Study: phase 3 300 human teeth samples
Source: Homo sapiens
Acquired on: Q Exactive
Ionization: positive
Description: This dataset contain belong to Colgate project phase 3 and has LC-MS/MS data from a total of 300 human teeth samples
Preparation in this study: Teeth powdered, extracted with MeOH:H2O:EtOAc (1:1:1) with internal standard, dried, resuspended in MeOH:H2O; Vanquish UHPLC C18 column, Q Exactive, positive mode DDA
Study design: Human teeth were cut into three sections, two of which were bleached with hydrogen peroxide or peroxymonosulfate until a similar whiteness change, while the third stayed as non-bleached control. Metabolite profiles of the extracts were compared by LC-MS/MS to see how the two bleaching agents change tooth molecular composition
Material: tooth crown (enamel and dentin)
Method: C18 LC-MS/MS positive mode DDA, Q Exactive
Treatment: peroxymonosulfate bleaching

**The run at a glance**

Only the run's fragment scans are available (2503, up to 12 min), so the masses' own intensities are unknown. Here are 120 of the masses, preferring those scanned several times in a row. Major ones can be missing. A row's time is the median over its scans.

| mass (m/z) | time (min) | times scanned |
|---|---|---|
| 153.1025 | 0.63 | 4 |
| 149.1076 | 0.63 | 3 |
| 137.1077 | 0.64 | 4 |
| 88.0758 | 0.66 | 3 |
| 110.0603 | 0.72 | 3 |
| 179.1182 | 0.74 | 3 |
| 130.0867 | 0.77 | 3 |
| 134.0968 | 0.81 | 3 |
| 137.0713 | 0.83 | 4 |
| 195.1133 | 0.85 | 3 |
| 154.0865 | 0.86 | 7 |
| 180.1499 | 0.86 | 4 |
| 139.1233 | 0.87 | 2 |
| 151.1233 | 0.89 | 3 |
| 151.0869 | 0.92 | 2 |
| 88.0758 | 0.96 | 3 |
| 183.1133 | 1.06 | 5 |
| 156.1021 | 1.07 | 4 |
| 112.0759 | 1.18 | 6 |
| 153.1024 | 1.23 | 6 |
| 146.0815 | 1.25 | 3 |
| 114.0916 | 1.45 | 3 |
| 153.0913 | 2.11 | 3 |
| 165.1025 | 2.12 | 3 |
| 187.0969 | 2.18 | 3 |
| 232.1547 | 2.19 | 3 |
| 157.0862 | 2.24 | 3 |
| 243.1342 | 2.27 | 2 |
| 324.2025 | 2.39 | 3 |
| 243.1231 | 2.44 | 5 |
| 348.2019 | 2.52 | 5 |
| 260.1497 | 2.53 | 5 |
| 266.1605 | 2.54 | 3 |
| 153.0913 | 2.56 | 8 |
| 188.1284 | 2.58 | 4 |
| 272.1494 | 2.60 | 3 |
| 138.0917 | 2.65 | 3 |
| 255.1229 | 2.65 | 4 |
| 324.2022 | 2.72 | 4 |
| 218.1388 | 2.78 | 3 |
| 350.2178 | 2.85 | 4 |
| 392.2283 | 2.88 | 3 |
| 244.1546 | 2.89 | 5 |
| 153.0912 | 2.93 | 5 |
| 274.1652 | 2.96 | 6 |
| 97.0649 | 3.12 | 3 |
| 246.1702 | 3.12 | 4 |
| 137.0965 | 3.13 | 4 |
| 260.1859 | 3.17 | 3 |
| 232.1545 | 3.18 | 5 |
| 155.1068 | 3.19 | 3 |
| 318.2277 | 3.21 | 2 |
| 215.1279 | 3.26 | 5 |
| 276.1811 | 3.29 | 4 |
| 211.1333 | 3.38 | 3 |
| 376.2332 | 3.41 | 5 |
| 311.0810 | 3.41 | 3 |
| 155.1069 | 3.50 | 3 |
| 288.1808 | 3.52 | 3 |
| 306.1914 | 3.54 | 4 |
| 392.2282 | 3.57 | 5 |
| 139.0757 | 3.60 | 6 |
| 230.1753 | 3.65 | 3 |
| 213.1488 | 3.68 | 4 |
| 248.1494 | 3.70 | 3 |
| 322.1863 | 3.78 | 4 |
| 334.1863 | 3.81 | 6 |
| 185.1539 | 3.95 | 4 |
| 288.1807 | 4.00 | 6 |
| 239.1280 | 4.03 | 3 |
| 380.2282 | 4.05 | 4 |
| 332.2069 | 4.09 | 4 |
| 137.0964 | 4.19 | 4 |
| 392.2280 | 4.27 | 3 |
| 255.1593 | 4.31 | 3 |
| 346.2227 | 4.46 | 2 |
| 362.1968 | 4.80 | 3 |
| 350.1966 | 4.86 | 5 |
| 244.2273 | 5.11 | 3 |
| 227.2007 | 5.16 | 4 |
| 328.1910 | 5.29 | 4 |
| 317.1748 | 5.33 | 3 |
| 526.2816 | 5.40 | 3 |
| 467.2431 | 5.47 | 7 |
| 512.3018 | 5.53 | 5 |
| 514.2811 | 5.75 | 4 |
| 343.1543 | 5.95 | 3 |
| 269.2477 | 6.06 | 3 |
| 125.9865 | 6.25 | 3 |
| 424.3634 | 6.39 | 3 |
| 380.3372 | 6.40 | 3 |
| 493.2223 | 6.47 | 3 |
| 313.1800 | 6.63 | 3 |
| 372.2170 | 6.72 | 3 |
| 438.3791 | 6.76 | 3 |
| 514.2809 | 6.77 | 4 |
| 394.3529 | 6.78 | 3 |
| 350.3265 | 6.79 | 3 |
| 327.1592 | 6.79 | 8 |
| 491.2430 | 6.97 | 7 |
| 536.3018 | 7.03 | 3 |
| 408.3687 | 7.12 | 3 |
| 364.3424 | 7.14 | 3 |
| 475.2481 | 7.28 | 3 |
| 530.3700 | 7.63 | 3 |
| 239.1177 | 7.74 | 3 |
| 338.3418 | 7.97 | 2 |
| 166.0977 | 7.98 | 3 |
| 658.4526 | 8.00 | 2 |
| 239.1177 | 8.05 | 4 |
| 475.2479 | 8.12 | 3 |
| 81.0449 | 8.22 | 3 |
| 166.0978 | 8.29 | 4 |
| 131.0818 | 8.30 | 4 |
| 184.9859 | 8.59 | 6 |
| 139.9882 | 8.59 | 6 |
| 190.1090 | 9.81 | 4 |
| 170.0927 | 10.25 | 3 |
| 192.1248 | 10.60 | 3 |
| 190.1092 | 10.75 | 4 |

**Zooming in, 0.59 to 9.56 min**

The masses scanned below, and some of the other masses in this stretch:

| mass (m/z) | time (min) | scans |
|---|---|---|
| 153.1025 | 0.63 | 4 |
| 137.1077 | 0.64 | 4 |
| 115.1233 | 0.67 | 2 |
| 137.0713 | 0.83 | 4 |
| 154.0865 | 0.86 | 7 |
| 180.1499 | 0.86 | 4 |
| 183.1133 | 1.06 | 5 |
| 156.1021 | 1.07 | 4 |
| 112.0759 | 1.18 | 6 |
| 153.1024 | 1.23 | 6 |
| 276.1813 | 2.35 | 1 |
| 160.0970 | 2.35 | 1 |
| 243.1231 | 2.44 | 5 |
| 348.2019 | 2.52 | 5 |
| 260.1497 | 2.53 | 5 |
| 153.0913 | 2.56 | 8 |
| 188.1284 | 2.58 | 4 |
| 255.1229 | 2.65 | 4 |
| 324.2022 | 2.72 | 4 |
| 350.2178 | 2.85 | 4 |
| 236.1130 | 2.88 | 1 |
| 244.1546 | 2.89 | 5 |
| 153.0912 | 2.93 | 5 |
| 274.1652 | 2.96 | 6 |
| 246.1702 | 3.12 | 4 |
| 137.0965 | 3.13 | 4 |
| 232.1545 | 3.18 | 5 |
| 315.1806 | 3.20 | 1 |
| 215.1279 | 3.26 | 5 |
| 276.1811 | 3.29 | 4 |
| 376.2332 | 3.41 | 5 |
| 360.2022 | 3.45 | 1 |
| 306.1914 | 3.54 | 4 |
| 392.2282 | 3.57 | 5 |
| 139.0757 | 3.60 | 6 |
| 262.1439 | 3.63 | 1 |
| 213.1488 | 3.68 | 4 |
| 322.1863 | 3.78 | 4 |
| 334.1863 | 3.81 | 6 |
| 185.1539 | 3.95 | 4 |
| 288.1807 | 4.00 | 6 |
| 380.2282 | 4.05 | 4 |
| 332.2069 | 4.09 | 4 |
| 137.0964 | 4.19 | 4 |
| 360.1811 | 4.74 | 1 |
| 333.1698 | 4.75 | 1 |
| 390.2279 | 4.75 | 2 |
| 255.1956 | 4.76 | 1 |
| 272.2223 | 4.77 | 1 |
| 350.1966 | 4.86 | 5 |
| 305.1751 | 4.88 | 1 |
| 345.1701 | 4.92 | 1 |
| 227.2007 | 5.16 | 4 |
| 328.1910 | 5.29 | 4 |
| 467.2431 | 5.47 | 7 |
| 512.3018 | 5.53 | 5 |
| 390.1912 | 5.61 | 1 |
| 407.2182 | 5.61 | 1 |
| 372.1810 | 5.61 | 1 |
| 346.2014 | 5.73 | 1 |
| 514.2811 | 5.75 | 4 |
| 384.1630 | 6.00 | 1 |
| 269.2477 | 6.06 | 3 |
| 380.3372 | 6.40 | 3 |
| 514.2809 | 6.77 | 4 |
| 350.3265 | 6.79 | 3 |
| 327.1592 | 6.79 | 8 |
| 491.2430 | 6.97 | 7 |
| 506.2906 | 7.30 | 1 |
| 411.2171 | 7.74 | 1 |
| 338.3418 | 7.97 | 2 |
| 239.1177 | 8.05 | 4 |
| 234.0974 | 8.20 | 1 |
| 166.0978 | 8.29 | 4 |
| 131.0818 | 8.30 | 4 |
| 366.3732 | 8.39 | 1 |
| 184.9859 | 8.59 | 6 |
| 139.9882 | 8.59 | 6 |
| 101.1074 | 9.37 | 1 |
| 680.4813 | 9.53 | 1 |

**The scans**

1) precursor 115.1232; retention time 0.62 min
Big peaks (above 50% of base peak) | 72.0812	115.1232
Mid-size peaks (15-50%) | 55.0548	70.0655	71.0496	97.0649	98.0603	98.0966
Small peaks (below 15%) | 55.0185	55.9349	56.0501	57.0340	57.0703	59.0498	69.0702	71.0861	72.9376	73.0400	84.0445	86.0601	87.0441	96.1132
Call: The ion is C6H15N2+. Confidence 1.00.

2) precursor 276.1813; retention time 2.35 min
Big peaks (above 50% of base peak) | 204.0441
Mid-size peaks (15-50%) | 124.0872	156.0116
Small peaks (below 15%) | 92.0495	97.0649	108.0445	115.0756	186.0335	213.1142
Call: Tentative composition C13H26NO5+. A better scan would help confirm this. Much of the strong signal is not assigned to this ion.

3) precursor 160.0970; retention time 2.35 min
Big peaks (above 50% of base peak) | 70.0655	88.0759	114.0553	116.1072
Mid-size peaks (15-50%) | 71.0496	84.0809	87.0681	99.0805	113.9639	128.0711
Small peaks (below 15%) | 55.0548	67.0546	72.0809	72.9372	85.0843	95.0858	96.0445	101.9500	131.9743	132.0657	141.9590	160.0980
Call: Ion C7H14NO3+, likely [M+H]+ of C7H13NO3; structure open. Confidence 0.91.

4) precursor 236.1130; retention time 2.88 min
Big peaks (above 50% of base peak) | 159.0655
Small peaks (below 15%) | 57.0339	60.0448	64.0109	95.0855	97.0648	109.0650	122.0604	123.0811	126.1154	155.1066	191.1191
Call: Best structure, with high confidence: triacetin, CC(=O)OCC(COC(C)=O)OC(C)=O (C9H14O6, [M+NH4]+). Confidence 0.95. Likely class: Glycerolipids.
Ranked candidates for C9H14O6 [M+NH4]+:
  95% triacetin, CC(=O)OCC(COC(C)=O)OC(C)=O
  5% none of these

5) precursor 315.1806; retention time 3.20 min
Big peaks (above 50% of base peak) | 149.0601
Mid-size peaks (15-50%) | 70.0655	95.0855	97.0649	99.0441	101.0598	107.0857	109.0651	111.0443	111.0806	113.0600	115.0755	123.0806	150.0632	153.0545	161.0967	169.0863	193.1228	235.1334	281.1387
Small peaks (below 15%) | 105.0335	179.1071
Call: Small ions: 113.0600 C6H9O2+, 111.0443 C6H7O2+, 101.0598 C5H9O2+, 99.0441 C5H7O2+, 97.0649 C6H9O+. No formula scored well. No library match.

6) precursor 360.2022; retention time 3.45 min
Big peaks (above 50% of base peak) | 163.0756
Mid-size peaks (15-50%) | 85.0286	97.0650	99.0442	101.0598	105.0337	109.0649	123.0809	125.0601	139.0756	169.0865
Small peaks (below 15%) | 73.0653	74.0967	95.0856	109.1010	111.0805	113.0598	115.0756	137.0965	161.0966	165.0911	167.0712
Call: Precursor ion composition C17H30NO7+; no structure assigned.

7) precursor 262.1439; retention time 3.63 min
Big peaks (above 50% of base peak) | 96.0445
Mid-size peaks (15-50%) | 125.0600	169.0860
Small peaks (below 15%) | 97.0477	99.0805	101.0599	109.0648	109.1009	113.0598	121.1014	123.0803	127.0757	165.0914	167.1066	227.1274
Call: Fragment formulas: 169.0860 C9H13O3+, 125.0600 C7H9O2+, 101.0599 C5H9O2+, 96.0445 C5H6NO+. The ion is C15H20NO3+. Confidence 1.00.

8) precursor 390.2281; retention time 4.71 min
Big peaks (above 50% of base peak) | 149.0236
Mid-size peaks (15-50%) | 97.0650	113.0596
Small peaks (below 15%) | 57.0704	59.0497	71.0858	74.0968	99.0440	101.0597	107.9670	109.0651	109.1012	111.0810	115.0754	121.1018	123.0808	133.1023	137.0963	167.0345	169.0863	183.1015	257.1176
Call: The ion is C22H32NO5+. Confidence 0.93.

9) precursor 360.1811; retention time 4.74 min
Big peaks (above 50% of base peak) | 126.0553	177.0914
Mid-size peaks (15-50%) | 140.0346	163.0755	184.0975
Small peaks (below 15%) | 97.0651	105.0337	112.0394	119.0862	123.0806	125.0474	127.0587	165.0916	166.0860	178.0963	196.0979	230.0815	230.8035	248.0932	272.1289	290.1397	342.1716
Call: Ion C20H26NO5+, likely [M+H]+ of C20H25NO5; structure open. Confidence 0.90.

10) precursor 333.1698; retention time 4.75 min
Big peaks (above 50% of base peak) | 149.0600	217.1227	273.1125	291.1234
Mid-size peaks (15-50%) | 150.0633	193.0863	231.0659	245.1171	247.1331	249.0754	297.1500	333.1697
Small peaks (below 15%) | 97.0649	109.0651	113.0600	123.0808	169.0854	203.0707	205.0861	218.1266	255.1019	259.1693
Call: The ion is C19H25O5+. Confidence 1.00.

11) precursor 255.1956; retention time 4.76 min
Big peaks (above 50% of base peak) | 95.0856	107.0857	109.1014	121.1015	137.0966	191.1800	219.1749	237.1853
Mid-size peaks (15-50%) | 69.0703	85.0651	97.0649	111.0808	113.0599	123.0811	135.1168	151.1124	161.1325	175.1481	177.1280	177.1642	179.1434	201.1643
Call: The ion is C15H27O3+. Confidence 1.00.

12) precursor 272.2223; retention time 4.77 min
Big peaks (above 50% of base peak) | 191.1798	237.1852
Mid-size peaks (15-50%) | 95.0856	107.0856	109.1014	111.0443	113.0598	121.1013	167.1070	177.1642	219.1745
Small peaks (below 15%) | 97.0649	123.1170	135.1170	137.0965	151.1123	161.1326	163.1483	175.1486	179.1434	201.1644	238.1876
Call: Ion C15H30NO3+, likely [M+NH4]+ of C15H26O3; structure open. Confidence 0.98.

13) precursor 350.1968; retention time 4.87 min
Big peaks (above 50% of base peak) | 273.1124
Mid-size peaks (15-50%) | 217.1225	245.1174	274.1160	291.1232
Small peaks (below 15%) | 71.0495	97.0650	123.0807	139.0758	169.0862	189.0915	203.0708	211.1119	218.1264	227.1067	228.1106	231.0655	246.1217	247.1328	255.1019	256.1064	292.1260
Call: The ion is C19H28NO5+. Confidence 0.97.

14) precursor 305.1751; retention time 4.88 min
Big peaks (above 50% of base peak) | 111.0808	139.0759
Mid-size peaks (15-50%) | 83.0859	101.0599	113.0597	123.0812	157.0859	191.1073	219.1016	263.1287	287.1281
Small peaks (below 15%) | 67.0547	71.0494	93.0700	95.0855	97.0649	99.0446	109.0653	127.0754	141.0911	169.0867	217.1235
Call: Peaks explained: 139.0759 C8H11O2+, 111.0808 C7H11O+. The ion is C18H25O4+. Confidence 0.91.

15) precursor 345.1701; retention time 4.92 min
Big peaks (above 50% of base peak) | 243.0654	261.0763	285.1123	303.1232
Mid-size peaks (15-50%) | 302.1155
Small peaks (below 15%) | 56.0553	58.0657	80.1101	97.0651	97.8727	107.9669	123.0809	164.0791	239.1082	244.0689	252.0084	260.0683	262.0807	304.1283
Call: The ion is C20H25O5+. Confidence 1.00.

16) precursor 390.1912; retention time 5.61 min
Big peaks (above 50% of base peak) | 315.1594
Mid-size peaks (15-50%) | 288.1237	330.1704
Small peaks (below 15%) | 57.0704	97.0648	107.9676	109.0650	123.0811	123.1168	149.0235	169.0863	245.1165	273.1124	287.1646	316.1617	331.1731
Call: Precursor loses C2H4O2 to 330.1704, C2H5NO2 to 315.1594. Tentative composition C21H28NO6+. Confidence 0.71.

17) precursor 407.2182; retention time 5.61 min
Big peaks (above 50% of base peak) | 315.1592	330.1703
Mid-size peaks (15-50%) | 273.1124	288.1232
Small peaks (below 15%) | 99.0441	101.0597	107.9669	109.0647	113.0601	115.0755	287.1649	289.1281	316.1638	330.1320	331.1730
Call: Tentative composition C21H31N2O6+. Another ion of the same compound would help confirm this. Confidence 0.68.

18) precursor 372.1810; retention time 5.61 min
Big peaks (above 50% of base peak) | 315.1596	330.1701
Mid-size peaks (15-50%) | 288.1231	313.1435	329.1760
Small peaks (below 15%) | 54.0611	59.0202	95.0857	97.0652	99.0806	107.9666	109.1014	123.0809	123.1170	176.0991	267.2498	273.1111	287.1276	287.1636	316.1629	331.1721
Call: Precursor loses C2H2O to 330.1701, HNCO to 329.1760. Peaks explained: 330.1701 C19H24NO4+, 315.1596 C19H23O4+. Tentative composition C21H26NO5+. Confidence 0.84.

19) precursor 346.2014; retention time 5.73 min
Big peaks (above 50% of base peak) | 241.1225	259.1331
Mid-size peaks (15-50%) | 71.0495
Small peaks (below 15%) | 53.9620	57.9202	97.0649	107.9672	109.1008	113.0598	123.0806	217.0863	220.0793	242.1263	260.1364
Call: Tentative composition C20H28NO4+. Confidence 0.62.

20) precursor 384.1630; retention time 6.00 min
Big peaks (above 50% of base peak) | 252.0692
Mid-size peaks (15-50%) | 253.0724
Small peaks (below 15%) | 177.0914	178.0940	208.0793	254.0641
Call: Fragment formulas: 252.0692 C12H14NO3S+, 177.0914 C11H13O2+. Ion C22H26NO3S+, likely [M+H]+ of C22H25NO3S; structure open. Confidence 0.90.

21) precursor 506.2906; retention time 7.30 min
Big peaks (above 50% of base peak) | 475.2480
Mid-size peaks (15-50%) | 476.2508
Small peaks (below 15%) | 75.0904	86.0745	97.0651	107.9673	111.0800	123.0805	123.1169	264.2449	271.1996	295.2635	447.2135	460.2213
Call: Precursor loses CH5N to 475.2480. Small ions: 123.1169 C9H15+. Tentative formulas, best first: C31H40NO5+ 0.58. Top candidate: [M+H]+ of C31H39NO5. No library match.

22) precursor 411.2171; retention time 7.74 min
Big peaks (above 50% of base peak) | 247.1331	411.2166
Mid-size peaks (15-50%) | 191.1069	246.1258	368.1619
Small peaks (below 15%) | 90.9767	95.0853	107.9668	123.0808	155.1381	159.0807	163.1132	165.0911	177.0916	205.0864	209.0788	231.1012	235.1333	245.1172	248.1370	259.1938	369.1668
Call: Assigned product ions: 247.1331 C15H19O3+, 231.1012 C14H15O3+, 205.0864 C12H13O3+, 191.1069 C12H15O2+, 177.0916 C11H13O2+, 159.0807 C11H11O+. Formula only (level 4): ion C25H31O5+; adduct uncertain.

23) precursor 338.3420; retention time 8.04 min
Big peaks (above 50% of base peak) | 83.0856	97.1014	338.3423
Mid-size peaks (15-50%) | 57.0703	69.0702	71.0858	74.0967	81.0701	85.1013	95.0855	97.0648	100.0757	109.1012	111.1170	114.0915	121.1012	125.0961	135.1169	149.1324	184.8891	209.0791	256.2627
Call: Tentative: FA 22:1 amide (C22H43NO, [M+H]+). Compound class: fatty acid amide.

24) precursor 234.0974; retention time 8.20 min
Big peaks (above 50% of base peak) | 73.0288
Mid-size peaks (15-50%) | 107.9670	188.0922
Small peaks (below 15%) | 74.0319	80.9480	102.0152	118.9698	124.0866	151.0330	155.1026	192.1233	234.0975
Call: Precursor loses CH2O2 to 188.0922. Small ions: 73.0288 C3H5O2+. No formula scored well. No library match.

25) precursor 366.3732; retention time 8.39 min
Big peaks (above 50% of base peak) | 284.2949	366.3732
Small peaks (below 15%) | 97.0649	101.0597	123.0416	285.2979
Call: Ion C24H48NO+, likely [M+H]+ of C24H47NO; structure open. Confidence 0.96.
Ranked candidates for C24H47NO [M+H]+:
  36% N-cyclohexyloctadecanamide, CCCCCCCCCCCCCCCCCC(=O)NC1CCCCC1
  64% none of these

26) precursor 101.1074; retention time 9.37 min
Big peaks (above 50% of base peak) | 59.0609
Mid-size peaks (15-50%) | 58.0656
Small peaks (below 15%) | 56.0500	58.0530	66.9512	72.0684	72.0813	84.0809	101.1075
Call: Ion C5H13N2+, likely [M+H]+ of C5H12N2; structure open. Confidence 0.96.
Ranked candidates for C5H12N2 [M+H]+:
  27% N'-propylethene-1,2-diamine, CCCNC=CN
  6% ethyl(propyl)diazene, CCCN=NCC
  67% none of these

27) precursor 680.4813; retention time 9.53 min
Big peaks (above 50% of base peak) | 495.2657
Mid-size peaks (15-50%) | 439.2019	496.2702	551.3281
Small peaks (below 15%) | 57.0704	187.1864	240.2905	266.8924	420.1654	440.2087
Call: The ion is C42H67NO4P+. Another ion of the same compound would help confirm this. Confidence 0.90.

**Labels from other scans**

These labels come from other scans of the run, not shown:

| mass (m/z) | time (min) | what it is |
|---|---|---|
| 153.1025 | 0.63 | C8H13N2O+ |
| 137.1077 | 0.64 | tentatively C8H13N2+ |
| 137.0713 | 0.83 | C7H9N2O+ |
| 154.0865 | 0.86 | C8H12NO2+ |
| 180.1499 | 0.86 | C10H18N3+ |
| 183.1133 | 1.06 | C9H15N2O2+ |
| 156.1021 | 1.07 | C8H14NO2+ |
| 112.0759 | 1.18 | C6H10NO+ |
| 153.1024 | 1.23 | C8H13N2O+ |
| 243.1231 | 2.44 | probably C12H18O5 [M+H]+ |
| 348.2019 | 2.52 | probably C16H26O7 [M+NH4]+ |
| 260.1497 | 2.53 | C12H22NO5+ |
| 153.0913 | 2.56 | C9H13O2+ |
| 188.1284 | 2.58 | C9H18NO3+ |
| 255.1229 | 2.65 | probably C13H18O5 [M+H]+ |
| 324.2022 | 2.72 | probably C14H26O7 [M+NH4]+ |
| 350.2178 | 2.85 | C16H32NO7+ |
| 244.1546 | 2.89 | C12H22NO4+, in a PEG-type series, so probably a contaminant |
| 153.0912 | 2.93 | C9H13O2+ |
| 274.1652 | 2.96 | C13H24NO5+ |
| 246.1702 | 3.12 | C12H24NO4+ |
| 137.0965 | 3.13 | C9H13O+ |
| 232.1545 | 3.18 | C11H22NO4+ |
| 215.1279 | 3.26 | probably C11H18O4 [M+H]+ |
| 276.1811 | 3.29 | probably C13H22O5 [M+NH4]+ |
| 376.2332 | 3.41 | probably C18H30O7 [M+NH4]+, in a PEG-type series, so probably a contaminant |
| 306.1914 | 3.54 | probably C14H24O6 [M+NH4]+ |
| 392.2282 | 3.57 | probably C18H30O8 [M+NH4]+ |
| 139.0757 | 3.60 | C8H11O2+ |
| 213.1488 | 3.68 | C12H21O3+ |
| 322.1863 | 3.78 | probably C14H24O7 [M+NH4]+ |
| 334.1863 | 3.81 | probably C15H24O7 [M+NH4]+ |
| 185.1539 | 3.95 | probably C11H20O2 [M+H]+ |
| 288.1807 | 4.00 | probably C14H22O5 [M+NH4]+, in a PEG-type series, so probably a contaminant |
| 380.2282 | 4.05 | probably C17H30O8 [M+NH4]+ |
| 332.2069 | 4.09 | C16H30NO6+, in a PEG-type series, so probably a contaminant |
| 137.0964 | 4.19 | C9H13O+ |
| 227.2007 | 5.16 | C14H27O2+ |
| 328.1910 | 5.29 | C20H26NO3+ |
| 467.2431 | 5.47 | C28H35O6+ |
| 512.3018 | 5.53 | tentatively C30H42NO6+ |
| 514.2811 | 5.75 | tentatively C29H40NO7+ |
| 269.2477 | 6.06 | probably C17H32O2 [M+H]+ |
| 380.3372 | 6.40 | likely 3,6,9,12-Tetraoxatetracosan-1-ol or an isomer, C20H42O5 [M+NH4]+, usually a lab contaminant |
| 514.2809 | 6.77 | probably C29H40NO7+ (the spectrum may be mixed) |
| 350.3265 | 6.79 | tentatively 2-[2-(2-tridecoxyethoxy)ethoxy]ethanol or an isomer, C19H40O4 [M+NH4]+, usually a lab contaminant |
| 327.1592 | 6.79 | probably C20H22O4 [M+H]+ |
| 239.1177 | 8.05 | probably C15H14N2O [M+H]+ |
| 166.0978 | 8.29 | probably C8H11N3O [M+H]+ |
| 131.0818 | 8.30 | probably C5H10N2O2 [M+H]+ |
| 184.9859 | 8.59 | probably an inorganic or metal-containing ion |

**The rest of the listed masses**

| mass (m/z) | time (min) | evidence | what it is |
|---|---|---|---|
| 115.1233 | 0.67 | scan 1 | C6H15N2+ |
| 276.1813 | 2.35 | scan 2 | tentatively C13H26NO5+ (the spectrum may be mixed) |
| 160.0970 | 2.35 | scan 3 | probably C7H13NO3 [M+H]+ |
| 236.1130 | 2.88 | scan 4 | triacetin, C9H14O6 [M+NH4]+ |
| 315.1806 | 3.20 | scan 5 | no label |
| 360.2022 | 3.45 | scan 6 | C17H30NO7+ |
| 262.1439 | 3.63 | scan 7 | C15H20NO3+ |
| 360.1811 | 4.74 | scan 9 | probably C20H25NO5 [M+H]+ |
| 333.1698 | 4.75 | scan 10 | C19H25O5+ |
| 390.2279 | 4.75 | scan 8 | C22H32NO5+ |
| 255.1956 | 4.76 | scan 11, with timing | probably [M+H]+ of the molecule that gives 272.2223 (C15H26O3) |
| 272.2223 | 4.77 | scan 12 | probably C15H26O3 [M+NH4]+ |
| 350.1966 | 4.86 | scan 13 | C19H28NO5+ |
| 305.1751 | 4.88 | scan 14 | C18H25O4+ |
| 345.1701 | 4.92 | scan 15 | C20H25O5+ |
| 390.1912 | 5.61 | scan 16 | tentatively C21H28NO6+ |
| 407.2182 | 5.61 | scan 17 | tentatively C21H31N2O6+ |
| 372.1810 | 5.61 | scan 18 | tentatively C21H26NO5+ |
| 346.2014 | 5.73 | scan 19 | tentatively C20H28NO4+ |
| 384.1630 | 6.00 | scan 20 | probably C22H25NO3S [M+H]+ |
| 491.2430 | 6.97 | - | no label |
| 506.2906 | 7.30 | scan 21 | no label |
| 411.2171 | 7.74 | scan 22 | C25H31O5+ |
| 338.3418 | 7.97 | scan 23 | tentatively FA 22:1 amide or an isomer, C22H43NO [M+H]+, usually a lab contaminant |
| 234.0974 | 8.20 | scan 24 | no label |
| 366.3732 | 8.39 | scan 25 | probably C24H47NO [M+H]+ |
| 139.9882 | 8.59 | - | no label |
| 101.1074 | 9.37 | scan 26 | probably C5H12N2 [M+H]+ |
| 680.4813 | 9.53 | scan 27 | probably C42H67NO4P+ |

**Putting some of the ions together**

- At 4.77 min, 2 masses probably come from one molecule, C15H26O3: 272.2223 [M+NH4]+ and 255.1956 [M+H]+.